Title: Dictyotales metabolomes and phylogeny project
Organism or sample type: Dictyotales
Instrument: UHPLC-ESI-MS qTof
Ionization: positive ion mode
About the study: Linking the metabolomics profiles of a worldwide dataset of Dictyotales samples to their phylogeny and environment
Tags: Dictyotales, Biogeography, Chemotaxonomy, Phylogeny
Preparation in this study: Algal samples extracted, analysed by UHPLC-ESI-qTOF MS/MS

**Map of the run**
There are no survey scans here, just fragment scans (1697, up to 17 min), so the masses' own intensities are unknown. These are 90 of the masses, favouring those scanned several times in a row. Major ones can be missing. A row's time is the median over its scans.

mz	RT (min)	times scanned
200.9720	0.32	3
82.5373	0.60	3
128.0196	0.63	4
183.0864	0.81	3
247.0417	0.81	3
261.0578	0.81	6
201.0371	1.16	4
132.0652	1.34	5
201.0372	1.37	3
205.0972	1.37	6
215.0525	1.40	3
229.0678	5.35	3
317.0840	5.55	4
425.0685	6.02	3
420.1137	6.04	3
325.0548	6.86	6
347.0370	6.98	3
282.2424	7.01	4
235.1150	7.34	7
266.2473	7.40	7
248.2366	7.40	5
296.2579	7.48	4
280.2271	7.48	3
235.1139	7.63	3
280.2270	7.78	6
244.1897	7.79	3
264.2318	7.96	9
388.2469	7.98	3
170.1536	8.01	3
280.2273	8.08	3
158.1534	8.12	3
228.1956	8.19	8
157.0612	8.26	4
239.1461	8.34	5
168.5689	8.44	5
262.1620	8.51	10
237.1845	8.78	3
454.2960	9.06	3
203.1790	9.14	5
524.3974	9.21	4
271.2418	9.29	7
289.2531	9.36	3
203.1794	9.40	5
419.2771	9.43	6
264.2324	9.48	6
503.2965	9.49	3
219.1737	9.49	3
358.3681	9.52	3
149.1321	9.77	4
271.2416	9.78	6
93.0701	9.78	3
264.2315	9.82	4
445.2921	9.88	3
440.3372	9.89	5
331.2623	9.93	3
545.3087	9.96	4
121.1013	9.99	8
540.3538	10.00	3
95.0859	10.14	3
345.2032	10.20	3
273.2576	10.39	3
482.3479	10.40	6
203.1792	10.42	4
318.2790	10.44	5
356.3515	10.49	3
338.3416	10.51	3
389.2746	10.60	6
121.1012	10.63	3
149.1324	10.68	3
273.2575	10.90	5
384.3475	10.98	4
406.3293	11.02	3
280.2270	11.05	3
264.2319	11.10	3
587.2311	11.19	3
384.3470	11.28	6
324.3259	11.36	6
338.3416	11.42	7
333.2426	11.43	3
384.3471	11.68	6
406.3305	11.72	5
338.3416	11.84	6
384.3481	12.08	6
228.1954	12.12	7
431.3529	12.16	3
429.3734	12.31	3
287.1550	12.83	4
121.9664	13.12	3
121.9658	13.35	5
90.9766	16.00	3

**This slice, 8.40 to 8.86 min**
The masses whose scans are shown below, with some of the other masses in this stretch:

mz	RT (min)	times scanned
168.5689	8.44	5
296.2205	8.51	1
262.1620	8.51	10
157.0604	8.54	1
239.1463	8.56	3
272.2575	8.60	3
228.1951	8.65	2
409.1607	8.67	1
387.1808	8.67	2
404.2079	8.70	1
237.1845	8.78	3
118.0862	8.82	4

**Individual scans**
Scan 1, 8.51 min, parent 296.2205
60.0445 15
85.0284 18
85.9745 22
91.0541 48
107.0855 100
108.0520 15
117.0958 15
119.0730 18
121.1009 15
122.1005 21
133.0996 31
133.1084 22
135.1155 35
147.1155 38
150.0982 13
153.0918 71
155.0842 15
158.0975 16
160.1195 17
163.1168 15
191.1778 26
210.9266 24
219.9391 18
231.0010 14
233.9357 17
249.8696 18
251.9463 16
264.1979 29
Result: Ion formula probably C17H30NO3+.

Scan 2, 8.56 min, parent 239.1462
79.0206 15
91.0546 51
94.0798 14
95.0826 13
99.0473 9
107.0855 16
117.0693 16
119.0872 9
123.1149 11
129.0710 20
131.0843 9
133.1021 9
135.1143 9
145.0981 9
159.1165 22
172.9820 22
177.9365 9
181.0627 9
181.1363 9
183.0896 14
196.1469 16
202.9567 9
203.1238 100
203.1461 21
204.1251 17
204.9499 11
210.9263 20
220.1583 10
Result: Low-mass fragments fit 133.1021 C10H13+, 107.0855 C8H11+, 91.0546 C7H7+.

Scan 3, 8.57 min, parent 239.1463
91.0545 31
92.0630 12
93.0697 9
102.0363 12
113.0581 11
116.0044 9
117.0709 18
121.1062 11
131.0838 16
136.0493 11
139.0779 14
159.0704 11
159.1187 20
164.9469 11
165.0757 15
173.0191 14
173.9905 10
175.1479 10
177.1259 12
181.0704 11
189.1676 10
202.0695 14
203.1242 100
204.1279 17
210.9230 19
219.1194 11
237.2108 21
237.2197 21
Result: Low-mass fragments fit 93.0697 C7H9+, 91.0545 C7H7+.

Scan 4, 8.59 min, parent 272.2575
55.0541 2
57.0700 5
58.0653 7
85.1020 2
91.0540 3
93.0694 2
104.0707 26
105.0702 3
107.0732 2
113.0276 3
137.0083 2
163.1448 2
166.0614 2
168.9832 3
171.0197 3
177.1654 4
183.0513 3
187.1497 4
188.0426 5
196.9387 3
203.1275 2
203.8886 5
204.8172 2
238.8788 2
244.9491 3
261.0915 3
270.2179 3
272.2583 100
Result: Likely formula C16H33NO2 ([M+H]+, ion C16H34NO2+). Estimated probability 0.78.
Annotated peaks: 55.0541 C4H7+ | 57.0700 C4H9+ | 58.0653 C3H8N+ | 85.1020 C6H13+ | 91.0540 C7H7+ | 93.0694 C7H9+ | 104.0707 C4H10NO2+ | 105.0702 C8H9+ | 272.2583 C16H34NO2+ precursor
Structure candidates, most likely first: 2-(Dodecyldimethylammonio)acetate, CCCCCCCCCCCC[N+](C)(C)CC(=O)[O-] as [M+H]+, p=46% | Dodecyl methacrylate, C=C(C)C(=O)OCCCCCCCCCCCC as [M+NH4]+, p=11% | none of these, p=43%

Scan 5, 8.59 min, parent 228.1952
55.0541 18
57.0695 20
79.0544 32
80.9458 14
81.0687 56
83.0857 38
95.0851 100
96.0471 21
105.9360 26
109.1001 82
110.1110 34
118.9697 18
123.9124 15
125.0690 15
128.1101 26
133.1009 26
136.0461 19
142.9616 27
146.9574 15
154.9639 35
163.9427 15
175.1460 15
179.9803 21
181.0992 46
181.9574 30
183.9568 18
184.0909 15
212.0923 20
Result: Likely formula C13H22O2 ([M+NH4]+, ion C13H26NO2+). Some main peaks are unassigned, so the spectrum may be mixed.

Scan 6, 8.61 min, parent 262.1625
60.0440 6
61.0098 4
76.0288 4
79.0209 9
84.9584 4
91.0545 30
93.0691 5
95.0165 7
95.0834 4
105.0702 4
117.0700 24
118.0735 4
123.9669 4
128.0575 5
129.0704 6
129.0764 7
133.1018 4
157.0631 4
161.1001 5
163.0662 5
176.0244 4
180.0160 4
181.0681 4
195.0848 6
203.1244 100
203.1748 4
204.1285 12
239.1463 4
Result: Low-mass fragments fit 129.0704 C10H9+, 117.0700 C9H9+, 93.0691 C7H9+, 91.0545 C7H7+, 60.0440 C2H6NO+.

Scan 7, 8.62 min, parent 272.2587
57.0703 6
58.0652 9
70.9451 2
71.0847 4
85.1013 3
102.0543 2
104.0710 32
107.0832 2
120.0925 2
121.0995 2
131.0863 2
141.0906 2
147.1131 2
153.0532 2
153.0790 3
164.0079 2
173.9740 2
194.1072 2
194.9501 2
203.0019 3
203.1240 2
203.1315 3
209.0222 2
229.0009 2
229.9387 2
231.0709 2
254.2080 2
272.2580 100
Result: Likely formula C16H33NO2 ([M+H]+, ion C16H34NO2+). Estimated probability 0.90. Class: Carboxylic acids and derivatives.
Annotated peaks: 57.0703 C4H9+ | 58.0652 C3H8N+ | 71.0847 C5H11+ | 85.1013 C6H13+ | 102.0543 C4H8NO2+ | 104.0710 C4H10NO2+ | 141.0906 C8H13O2+ | 272.2580 C16H34NO2+ precursor
Structure candidates, most likely first: 2-(Dodecyldimethylammonio)acetate, CCCCCCCCCCCC[N+](C)(C)CC(=O)[O-] as [M+H]+, p=49% | Dodecyl methacrylate, C=C(C)C(=O)OCCCCCCCCCCCC as [M+NH4]+, p=4% | none of these, p=47%

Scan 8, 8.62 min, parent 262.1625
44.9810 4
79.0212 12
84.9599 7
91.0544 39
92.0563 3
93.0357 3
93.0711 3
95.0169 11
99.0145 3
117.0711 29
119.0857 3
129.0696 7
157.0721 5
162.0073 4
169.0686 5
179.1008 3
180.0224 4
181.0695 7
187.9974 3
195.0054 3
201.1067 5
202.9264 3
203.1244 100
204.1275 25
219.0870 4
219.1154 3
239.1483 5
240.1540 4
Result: Low-mass fragments fit 129.0696 C10H9+, 91.0544 C7H7+.

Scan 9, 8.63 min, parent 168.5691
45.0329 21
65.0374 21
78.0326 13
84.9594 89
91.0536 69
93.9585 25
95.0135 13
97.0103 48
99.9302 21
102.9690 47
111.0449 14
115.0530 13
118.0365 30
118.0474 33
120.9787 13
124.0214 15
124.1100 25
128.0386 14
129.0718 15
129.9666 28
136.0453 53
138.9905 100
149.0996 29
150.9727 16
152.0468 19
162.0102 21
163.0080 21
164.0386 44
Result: Not annotated.

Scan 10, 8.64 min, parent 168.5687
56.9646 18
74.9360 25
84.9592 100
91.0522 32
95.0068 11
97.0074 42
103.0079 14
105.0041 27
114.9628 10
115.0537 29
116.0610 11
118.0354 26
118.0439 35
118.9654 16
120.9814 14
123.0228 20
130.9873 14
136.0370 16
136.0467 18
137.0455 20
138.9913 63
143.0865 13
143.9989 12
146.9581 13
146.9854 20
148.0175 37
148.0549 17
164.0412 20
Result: No annotation.

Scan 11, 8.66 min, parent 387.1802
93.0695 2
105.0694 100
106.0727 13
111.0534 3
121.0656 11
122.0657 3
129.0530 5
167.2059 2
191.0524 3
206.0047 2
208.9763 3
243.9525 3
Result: Ion formula probably C22H27O6+. This scan alone may not settle the call. Estimated probability 0.73.
Annotated peaks: 105.0694 C8H9+ | 121.0656 C8H9O+
Structure candidates for C22H26O6 [M+H]+, most likely first: Cc1ccc(C2OC3COC(c4ccc(C)cc4)OC3C(C(O)CO)O2)cc1, p=27% | Cc1cccc(C2OC3COC(c4cccc(C)c4)OC3C(C(O)CO)O2)c1, p=5% | none of these, p=68%

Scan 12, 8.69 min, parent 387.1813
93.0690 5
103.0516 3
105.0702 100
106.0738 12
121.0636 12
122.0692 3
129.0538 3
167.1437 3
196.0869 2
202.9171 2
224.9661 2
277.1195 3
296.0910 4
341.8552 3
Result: Ion formula probably C22H27O6+. This scan alone may not settle the call. Estimated probability 0.72.
Annotated peaks: 93.0690 C7H9+ | 105.0702 C8H9+
Structure candidates for C22H26O6 [M+H]+, most likely first: Cc1ccc(C2OC3COC(c4ccc(C)cc4)OC3C(C(O)CO)O2)cc1, p=27% | Cc1cccc(C2OC3COC(c4cccc(C)c4)OC3C(C(O)CO)O2)c1, p=5% | none of these, p=68%

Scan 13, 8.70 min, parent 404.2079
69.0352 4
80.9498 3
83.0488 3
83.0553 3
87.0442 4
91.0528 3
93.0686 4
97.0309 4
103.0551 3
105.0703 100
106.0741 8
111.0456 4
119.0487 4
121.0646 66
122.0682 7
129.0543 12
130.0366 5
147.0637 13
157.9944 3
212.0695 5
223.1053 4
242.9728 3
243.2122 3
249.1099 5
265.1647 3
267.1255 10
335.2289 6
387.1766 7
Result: Likely formula C22H26O6 ([M+NH4]+, ion C22H30NO6+). Estimated probability 0.92.
Annotated peaks: 105.0703 C8H9+ | 119.0487 C8H7O+ | 121.0646 C8H9O+ | 129.0543 C6H9O3+ | 212.0695 C13H10NO2+
Structure candidates for C22H26O6 [M+NH4]+, most likely first: Cc1ccc(C2OC3COC(c4ccc(C)cc4)OC3C(C(O)CO)O2)cc1, p=47% | Cc1ccc(C2OCC(C(O)C(O)C3COC(c4ccc(C)cc4)O3)O2)cc1, p=9% | Cc1ccccc1C1OC2COC(c3ccccc3C)OC2C(C(O)CO)O1, p=4% | Cc1ccc(C2OCC(C3OC(c4ccc(C)cc4)OC3C(O)CO)O2)cc1, p=3% | none of these, p=37%

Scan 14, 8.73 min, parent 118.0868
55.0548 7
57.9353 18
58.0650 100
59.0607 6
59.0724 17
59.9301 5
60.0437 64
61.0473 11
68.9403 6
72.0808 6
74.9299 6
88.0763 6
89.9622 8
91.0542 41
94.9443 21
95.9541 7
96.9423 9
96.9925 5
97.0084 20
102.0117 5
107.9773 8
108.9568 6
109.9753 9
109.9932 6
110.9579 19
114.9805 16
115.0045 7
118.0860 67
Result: Ion formula C5H12NO2+; adduct and structure open. This scan alone may not settle the call. Estimated probability 0.98.
Annotated peaks: 55.0548 C4H7+ (CH5NO2 lost) | 58.0650 C3H8N+ (C2H4O2 lost) | 60.0437 C2H6NO+ (C3H6O lost) | 72.0808 C4H10N+ (CH2O2 lost) | 88.0763 C4H10NO+ (CH2O lost) | 118.0860 C5H12NO2+ precursor

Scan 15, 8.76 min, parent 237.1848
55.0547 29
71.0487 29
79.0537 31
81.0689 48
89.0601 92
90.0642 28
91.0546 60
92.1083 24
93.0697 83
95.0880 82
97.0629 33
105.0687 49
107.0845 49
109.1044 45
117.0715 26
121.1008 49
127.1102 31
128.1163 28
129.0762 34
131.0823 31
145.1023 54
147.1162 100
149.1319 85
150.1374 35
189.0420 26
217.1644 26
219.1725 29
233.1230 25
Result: Ion formula C15H25O2+; adduct and structure open. Some main peaks are unassigned, so the spectrum may be mixed.

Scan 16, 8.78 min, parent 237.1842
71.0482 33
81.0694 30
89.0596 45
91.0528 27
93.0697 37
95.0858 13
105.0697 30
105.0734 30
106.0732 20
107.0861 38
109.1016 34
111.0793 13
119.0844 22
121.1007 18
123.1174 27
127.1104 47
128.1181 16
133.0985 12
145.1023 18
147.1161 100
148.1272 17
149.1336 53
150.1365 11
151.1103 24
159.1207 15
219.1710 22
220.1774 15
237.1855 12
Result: Ion formula C15H25O2+; adduct and structure open. This scan alone may not settle the call.

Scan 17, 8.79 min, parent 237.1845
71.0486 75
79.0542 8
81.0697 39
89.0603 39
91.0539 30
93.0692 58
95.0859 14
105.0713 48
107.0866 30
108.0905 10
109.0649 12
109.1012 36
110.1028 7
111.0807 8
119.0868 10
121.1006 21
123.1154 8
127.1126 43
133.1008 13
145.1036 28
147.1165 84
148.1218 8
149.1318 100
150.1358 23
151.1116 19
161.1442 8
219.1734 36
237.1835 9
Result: Ion formula C15H25O2+; adduct and structure open. Estimated probability 1.00.
Annotated peaks: 71.0486 C4H7O+ | 79.0542 C6H7+ | 81.0697 C6H9+ | 91.0539 C7H7+ | 93.0692 C7H9+ | 95.0859 C7H11+ | 109.0649 C7H9O+ | 109.1012 C8H13+ | 111.0807 C7H11O+ | 121.1006 C9H13+ | 127.1126 C8H15O+ | 133.1008 C10H13+ | 147.1165 C11H15+ (C4H10O2 lost) | 149.1318 C11H17+ (C4H8O2 lost) | 151.1116 C10H15O+ (C5H10O lost) | 219.1734 C15H23O+ (H2O lost) | 237.1835 C15H25O2+ precursor

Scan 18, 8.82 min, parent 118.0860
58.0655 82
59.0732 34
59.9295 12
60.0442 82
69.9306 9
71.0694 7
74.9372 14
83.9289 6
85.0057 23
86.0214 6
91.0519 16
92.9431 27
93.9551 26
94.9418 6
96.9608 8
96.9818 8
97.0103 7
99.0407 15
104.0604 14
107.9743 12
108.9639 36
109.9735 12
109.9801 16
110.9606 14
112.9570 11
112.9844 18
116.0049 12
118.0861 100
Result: Ion formula C5H12NO2+; adduct and structure open.

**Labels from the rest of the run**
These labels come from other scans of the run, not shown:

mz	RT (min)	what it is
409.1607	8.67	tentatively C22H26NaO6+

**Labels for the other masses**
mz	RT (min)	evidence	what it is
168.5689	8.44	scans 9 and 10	unassigned
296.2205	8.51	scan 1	tentatively C17H30NO3+
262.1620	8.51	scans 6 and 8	unassigned
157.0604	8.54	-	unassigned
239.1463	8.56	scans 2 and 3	unassigned
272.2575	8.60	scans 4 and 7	probably C16H33NO2 [M+H]+
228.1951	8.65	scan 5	probably C13H22O2 [M+NH4]+ (the spectrum may be mixed)
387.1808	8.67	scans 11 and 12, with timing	probably [M+H]+ of the molecule that gives 404.2079 (C22H26O6)
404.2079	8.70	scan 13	probably C22H26O6 [M+NH4]+
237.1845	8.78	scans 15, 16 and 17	probably C15H25O2+ (the spectrum may be mixed)
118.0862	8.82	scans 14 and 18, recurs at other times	probably C5H12NO2+ (perhaps background, or a peak's tail)

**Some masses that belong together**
- At 8.70 min, 2 masses probably come from one molecule, C22H26O6: 404.2079 [M+NH4]+ and 387.1808 [M+H]+.